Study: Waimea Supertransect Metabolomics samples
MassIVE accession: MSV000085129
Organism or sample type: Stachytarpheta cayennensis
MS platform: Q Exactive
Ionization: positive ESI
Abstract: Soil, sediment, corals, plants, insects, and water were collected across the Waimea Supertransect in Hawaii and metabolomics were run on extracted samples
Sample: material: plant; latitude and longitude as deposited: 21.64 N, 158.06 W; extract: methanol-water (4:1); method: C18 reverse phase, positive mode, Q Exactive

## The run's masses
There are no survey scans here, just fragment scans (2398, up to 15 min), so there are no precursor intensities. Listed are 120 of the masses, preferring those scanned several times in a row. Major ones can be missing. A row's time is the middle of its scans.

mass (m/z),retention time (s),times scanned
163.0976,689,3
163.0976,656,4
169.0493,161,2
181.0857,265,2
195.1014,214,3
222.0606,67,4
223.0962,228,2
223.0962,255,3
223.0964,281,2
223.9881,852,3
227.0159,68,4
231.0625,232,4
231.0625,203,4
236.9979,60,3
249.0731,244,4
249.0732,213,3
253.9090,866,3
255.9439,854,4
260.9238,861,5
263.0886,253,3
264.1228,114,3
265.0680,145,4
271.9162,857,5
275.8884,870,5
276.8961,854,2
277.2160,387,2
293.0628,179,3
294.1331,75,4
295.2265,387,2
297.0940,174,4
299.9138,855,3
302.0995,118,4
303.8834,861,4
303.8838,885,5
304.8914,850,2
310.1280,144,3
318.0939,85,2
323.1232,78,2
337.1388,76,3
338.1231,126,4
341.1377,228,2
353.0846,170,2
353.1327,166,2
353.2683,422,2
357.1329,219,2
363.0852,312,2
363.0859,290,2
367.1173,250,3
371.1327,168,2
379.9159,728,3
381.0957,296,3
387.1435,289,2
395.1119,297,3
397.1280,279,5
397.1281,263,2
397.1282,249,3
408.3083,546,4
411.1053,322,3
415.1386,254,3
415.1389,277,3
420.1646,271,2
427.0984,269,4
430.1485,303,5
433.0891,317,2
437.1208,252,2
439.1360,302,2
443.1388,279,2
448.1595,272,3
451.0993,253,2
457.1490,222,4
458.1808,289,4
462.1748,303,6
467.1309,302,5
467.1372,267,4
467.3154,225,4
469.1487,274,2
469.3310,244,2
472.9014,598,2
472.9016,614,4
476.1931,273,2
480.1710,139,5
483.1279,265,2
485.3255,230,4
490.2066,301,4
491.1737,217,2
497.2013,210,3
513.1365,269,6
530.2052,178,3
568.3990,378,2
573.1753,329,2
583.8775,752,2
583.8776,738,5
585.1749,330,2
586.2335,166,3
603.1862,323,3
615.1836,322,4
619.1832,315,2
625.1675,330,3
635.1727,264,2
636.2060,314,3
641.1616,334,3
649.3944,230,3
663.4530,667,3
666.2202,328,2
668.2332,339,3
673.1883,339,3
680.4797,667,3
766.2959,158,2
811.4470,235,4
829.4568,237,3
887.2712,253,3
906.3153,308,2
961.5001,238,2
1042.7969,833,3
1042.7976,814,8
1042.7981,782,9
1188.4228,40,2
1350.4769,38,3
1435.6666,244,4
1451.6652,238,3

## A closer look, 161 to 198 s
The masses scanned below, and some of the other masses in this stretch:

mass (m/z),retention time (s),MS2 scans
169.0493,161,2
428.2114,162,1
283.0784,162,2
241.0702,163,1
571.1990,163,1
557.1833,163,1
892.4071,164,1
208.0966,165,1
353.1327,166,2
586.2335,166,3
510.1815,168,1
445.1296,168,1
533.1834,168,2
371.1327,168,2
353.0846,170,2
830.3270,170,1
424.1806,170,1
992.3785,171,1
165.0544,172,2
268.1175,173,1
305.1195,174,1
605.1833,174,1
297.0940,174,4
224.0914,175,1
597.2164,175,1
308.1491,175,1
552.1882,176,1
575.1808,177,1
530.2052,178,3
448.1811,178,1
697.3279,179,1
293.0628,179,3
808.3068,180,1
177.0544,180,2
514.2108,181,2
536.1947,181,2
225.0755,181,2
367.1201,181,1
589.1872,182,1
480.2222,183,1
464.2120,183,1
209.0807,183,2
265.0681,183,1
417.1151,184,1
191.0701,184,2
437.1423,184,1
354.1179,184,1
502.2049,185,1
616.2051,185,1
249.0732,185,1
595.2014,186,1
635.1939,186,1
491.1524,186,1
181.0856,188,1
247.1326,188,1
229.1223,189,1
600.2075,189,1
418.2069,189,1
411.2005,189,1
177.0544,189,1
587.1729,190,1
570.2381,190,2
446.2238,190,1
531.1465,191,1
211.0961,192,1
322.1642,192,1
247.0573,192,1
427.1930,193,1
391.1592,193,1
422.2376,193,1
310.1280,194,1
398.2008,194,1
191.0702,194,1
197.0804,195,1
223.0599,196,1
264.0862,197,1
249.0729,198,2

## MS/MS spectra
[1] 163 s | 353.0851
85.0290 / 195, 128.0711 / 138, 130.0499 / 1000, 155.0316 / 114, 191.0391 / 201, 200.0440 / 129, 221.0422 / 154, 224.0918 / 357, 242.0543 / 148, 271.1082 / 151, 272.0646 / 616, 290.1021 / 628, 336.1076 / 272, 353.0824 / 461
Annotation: Fragments with one fitting formula: 130.0499 C5H8NO3+, 128.0711 C6H10NO2+, 85.0290 C4H5O2+.

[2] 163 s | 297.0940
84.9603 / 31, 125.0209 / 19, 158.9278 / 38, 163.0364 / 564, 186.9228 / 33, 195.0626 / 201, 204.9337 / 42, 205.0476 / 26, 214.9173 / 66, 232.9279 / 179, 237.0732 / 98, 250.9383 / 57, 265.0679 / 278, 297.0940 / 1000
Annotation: C12H18NaO7+; most likely C12H18O7 as [M+Na]+. No structure assigned.

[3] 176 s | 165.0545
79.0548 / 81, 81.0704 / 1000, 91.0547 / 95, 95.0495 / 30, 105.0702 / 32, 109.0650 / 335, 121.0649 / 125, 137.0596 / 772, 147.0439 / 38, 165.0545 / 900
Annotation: Fragment formulas: 137.0596 C8H9O2+, 109.0650 C7H9O+, 81.0704 C6H9+. Composition C9H9O3+; not identified further. Possibly formed in the source.

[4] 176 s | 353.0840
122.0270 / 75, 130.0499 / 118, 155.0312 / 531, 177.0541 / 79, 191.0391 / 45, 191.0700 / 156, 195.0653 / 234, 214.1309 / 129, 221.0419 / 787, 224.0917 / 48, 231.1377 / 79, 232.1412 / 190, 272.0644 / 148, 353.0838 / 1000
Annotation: Assigned ions: 221.0419 C9H10NaO5+, 195.0653 C10H11O4+, 191.0700 C11H11O3+, 155.0312 C5H8NaO4+. C14H18NaO9+; most likely C14H18O9 as [M+Na]+. No structure assigned.

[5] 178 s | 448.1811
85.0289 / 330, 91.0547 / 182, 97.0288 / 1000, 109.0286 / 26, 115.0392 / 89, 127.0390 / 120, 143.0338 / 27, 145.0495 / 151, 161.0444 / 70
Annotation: C19H30NO11+; most likely C19H26O11 as [M+NH4]+. No structure assigned. Likely class: Organooxygen compounds.

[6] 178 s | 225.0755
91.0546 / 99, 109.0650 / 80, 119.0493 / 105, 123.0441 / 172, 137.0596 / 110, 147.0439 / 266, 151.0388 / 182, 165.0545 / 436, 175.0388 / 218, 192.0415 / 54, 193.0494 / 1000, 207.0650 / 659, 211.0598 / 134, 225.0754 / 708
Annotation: Composition C11H13O5+; not identified further.

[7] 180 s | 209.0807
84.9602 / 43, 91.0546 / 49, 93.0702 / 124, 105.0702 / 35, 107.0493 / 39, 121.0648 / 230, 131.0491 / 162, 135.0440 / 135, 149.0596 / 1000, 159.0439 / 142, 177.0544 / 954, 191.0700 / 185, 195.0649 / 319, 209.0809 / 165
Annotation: Composition C11H13O4+; not identified further.

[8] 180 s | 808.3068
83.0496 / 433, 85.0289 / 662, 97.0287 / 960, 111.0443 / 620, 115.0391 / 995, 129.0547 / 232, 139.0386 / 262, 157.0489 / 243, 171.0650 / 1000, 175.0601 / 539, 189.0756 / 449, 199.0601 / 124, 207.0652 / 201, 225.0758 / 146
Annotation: Ion formula probably C31H54NO23+.

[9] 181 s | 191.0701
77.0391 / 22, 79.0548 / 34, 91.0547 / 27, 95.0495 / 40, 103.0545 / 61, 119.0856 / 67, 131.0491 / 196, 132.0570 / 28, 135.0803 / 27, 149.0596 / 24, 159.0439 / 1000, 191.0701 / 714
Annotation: Fragments: 159.0439 C10H7O2+, 131.0491 C9H7O+. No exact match. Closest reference: Sinapyl alcohol, COc1cc(C=CCO)cc(OC)c1O ([M+H-H2O]+ 193.0859), shifted by -2.0157 (-H2). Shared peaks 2, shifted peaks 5. Ion formula C11H11O3+. Treat the relationship as a lead only.

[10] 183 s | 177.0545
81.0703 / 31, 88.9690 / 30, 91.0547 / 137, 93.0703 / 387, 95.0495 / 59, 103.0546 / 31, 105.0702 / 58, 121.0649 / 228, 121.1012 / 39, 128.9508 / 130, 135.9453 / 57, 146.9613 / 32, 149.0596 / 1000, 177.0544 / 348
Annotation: Composition C10H9O3+; not identified further. Likely class: Benzofurans.

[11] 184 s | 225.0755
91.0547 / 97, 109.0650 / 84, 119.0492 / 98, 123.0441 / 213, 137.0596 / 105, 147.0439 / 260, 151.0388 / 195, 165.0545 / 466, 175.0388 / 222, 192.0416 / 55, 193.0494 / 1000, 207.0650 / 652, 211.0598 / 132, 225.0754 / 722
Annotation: Assigned product ions: 207.0650 C11H11O4+, 193.0494 C10H9O4+, 165.0545 C9H9O3+, 147.0439 C9H7O2+. C11H13O5+; most likely C11H12O5 as [M+H]+. No structure assigned.
Ranked candidates for C11H12O5 [M+H]+:
- COC1OC(=O)c2c(O)c(C)c(O)c(C)c21 (in silico), p=0.07
- COC(=O)C1=COC2OCC34OC3CC1C24, p=0.06
- COC(=O)c1c(C)cc(=O)c(O)c(O)c1C, p=0.04
- other, p=0.83

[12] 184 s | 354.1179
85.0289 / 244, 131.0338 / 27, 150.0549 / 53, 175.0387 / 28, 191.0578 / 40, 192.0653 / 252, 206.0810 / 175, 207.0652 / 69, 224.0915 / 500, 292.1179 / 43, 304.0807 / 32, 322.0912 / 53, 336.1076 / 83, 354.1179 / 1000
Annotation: Fragment formulas: 336.1076 C16H18NO7+, 224.0915 C11H14NO4+, 207.0652 C11H11O4+, 206.0810 C11H12NO3+, 192.0653 C10H10NO3+, 85.0289 C4H5O2+. Composition C16H20NO8+; not identified further.

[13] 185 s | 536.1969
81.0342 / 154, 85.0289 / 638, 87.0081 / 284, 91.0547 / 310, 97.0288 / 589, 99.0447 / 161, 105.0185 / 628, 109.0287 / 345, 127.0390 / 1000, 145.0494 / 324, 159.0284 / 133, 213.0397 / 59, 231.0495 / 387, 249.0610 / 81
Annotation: Assigned ions: 127.0390 C6H7O3+, 85.0289 C4H5O2+. C22H34NO14+; most likely C22H30O14 as [M+NH4]+. No structure assigned. Likely class: Organooxygen compounds.

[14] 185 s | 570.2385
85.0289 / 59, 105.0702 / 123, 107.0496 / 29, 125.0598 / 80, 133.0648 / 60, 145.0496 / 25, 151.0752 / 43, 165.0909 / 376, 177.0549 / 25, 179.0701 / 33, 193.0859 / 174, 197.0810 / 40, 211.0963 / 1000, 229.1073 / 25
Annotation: C23H40NO15+; most likely C23H36O15 as [M+NH4]+. No structure assigned. Likely class: Prenol lipids.

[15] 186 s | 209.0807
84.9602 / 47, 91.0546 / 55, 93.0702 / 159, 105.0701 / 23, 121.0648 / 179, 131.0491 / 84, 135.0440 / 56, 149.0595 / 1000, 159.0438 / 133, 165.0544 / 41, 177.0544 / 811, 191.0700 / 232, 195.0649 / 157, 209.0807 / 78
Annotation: Composition C11H13O4+; not identified further.

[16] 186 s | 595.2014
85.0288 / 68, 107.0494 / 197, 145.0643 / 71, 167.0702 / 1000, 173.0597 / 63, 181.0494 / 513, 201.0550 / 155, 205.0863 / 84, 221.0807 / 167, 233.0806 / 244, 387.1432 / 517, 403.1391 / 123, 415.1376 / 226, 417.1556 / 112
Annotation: Assigned product ions: 387.1432 C21H23O7+, 233.0806 C13H13O4+, 221.0807 C12H13O4+, 181.0494 C9H9O4+, 167.0702 C9H11O3+, 107.0494 C7H7O+. Composition C28H35O14+; not identified further. Likely class: Lignan glycosides.

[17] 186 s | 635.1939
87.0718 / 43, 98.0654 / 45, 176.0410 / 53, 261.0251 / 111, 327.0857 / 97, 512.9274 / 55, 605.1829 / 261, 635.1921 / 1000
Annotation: Ion formula probably C28H36NaO15+.

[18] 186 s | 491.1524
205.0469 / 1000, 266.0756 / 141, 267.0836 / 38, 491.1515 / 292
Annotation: C22H28NaO11+; most likely C22H28O11 as [M+Na]+. No structure assigned.
Ranked candidates for C22H28O11 [M+Na]+:
- COc1cc(C(=O)C(CO)Oc2c(OC)cc(C(O)C(O)CO)cc2OC)cc(OC)c1O (in silico), p=0.19
- other, p=0.81

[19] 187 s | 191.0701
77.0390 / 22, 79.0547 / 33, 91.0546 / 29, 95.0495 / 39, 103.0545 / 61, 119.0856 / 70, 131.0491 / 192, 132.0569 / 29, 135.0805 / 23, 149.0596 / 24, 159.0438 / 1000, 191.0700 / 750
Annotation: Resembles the [M+H-H2O]+ spectrum of Sinapyl alcohol (COc1cc(C=CCO)cc(OC)c1O, m/z 193.0859); the precursor differs by -H2. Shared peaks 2, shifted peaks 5. Ion formula C11H11O3+. Treat the relationship as a lead only.

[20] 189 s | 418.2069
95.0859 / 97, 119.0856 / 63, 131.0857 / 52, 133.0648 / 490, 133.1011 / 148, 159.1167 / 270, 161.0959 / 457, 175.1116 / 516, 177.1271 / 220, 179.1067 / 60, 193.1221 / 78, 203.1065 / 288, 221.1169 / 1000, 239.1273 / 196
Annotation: C19H32NO9+; most likely C19H28O9 as [M+NH4]+. No structure assigned.

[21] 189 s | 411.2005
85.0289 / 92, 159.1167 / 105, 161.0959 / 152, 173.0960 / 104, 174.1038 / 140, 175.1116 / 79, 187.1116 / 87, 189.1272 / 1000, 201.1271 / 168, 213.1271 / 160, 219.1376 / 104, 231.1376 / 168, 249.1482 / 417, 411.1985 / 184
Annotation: Fragment formulas: 249.1482 C15H21O3+, 231.1376 C15H19O2+, 213.1271 C15H17O+, 201.1271 C14H17O+, 189.1272 C13H17O+, 161.0959 C11H13O+. C21H31O8+; most likely C21H30O8 as [M+H]+. No structure assigned.

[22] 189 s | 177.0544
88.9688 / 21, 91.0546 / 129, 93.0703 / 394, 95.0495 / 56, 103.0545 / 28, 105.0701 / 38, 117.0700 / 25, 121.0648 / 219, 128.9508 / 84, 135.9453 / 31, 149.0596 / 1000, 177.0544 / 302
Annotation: Composition C10H9O3+; not identified further. Likely class: Benzofurans.

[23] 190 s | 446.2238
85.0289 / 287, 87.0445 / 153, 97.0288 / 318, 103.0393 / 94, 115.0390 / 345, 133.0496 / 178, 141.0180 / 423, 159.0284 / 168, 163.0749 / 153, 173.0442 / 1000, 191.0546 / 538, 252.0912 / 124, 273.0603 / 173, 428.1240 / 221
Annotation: Fragments with one fitting formula: 115.0390 C5H7O3+, 103.0393 C4H7O3+, 97.0288 C5H5O2+, 87.0445 C4H7O2+, 85.0289 C4H5O2+.

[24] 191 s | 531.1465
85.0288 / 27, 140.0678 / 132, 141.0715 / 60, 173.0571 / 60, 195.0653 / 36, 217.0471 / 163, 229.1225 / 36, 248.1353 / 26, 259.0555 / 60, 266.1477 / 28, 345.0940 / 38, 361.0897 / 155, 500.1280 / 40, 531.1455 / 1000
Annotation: Ion formula probably C24H28NaO12+. A better scan would help confirm this.

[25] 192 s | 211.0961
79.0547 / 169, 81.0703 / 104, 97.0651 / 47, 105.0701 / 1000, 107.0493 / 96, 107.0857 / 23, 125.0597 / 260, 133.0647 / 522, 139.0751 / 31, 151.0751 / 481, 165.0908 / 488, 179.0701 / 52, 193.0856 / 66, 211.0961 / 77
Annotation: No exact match. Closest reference: 1-acetyl-2,4-dimethoxybenzene, COc1ccc(C(C)=O)c(OC)c1 ([M+H]+ 181.0859), shifted by +30.0106 (+CH2O). 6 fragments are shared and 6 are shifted. Formula C11H14O4, [M+H]+. The link is tentative.

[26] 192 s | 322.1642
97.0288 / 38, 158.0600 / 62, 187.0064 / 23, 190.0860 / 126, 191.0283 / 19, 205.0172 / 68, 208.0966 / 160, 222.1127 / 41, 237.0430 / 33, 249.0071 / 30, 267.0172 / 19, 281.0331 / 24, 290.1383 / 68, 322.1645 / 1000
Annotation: Assigned ions: 290.1383 C16H20NO4+, 208.0966 C11H14NO3+, 190.0860 C11H12NO2+, 158.0600 C10H8NO+. Ion formula probably C17H24NO5+.

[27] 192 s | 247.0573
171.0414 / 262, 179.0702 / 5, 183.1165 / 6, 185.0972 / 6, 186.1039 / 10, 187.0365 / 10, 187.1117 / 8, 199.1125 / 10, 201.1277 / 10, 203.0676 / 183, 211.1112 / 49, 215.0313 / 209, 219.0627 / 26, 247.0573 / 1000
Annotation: Fragments: 219.0627 C10H12NaO4+, 215.0313 C10H8NaO4+, 203.0676 C10H12NaO3+, 171.0414 C9H8NaO2+. C11H12NaO5+; most likely C11H12O5 as [M+Na]+. No structure assigned.

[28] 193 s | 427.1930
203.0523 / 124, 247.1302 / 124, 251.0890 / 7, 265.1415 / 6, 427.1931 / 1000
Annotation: Composition C19H32NaO9+; not identified further.

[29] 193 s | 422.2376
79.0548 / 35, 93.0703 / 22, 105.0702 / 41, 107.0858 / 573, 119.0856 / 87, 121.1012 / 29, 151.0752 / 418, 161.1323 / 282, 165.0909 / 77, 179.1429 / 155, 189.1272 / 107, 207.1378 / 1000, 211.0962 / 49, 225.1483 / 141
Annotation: Ion formula probably C19H36NO9+. This ion alone may not settle the call.

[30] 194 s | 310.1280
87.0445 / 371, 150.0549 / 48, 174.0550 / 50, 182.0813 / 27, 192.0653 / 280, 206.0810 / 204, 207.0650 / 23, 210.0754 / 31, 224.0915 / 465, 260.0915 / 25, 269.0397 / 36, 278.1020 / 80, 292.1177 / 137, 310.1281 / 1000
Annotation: Peaks explained: 224.0915 C11H14NO4+, 87.0445 C4H7O2+. Composition C15H20NO6+; not identified further.

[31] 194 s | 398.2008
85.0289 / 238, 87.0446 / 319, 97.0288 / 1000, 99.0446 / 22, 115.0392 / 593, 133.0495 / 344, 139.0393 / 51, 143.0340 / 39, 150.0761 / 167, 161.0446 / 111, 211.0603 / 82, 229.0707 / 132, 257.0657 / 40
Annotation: C16H32NO10+; most likely C16H28O10 as [M+NH4]+. No structure assigned.

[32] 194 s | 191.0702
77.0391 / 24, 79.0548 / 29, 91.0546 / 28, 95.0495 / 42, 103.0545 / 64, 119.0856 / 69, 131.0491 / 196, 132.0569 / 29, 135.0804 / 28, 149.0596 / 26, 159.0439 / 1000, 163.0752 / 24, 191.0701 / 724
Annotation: Fragment formulas: 159.0439 C10H7O2+, 131.0491 C9H7O+, 119.0856 C9H11+. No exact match. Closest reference: Sinapyl alcohol, COc1cc(C=CCO)cc(OC)c1O ([M+H-H2O]+ 193.0859), shifted by -2.0157 (-H2). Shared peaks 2, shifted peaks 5. That gives C11H11O3+. The scaffold is a hypothesis.

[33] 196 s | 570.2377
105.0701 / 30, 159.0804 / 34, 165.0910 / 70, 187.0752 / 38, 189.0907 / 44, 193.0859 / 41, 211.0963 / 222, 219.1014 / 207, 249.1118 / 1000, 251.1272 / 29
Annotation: C23H40NO15+; most likely C23H36O15 as [M+NH4]+. No structure assigned. Likely class: Prenol lipids. A better scan would help confirm this.

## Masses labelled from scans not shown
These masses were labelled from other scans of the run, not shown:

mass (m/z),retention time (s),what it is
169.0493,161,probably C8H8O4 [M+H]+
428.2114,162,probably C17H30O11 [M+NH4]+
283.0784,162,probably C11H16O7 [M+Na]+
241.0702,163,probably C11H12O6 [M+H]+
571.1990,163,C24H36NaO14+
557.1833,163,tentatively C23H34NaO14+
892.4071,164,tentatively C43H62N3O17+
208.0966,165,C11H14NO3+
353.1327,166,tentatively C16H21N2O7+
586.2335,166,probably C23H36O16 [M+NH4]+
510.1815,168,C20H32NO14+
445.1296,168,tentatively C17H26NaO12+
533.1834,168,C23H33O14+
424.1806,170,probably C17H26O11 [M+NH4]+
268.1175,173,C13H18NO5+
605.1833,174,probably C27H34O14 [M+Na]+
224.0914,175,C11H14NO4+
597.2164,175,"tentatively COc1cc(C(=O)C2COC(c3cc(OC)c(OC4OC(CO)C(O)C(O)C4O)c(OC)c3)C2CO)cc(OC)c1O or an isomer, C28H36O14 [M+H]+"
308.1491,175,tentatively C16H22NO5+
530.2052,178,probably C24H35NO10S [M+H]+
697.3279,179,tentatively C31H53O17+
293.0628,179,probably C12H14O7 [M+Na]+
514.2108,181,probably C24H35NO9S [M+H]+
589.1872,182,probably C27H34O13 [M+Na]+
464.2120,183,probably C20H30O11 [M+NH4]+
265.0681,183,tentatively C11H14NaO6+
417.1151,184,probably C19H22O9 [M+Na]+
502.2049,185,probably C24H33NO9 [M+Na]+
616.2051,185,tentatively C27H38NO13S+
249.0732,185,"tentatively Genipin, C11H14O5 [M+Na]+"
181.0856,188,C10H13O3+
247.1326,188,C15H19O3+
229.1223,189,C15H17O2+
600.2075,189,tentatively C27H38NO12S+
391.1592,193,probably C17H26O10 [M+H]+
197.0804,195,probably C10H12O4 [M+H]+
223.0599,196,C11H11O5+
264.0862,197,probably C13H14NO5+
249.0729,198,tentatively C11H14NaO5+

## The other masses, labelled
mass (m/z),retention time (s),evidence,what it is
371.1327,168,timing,probably [M+H-2H2O]+ of the molecule that gives 424.1806 (C17H26O11)
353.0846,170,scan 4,probably C14H18O9 [M+Na]+
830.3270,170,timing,probably [2M+NH4]+ of the molecule that gives 424.1806 (C17H26O11)
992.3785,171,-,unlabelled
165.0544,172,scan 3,C9H9O3+
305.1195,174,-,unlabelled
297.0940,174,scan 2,probably C12H18O7 [M+Na]+
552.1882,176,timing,probably [M+Na]+ of the molecule that gives 530.2052 (C24H35NO10S)
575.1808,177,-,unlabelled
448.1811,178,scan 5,probably C19H26O11 [M+NH4]+
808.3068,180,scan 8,tentatively C31H54NO23+
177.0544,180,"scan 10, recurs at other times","C10H9O3+ (perhaps background, or a peak's tail)"
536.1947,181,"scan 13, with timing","probably C22H30O14 [M+NH4]+, though it may just be [M+Na]+ of the molecule that gives 514.2108 (C24H35NO9S)"
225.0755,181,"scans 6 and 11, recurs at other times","probably C11H12O5 [M+H]+ (perhaps background, or a peak's tail)"
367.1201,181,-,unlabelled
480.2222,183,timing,probably [M+H]+ of the molecule that gives 502.2049 (C24H33NO9)
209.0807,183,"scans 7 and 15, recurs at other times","C11H13O4+ (perhaps background, or a peak's tail)"
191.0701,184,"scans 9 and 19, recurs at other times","C11H11O3+ (perhaps background, or a peak's tail)"
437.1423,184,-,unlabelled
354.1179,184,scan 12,C16H20NO8+
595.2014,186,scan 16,C28H35O14+
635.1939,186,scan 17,tentatively C28H36NaO15+
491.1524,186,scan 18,probably C22H28O11 [M+Na]+
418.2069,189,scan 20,probably C19H28O9 [M+NH4]+
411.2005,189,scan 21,probably C21H30O8 [M+H]+
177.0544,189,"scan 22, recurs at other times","C10H9O3+ (perhaps background, or a peak's tail)"
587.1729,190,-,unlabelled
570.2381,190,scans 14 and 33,probably C23H36O15 [M+NH4]+
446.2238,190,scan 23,unlabelled
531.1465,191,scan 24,tentatively C24H28NaO12+
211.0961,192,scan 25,probably C11H14O4 [M+H]+
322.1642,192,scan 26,tentatively C17H24NO5+
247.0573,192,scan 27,probably C11H12O5 [M+Na]+
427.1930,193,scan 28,C19H32NaO9+
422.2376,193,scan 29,tentatively C19H36NO9+
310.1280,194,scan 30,C15H20NO6+
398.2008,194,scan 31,probably C16H28O10 [M+NH4]+
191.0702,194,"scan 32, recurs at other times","C11H11O3+ (perhaps background, or a peak's tail)"

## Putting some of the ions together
- At 170 s, 3 masses probably come from one molecule, C17H26O11: 424.1806 [M+NH4]+, 371.1327 [M+H-2H2O]+ and 830.3270 [2M+NH4]+.
- At 178 s, 2 masses probably come from one molecule, C24H35NO10S: 530.2052 [M+H]+ and 552.1882 [M+Na]+.
- At 185 s, 2 masses probably come from one molecule, C24H33NO9: 502.2049 [M+Na]+ and 480.2222 [M+H]+.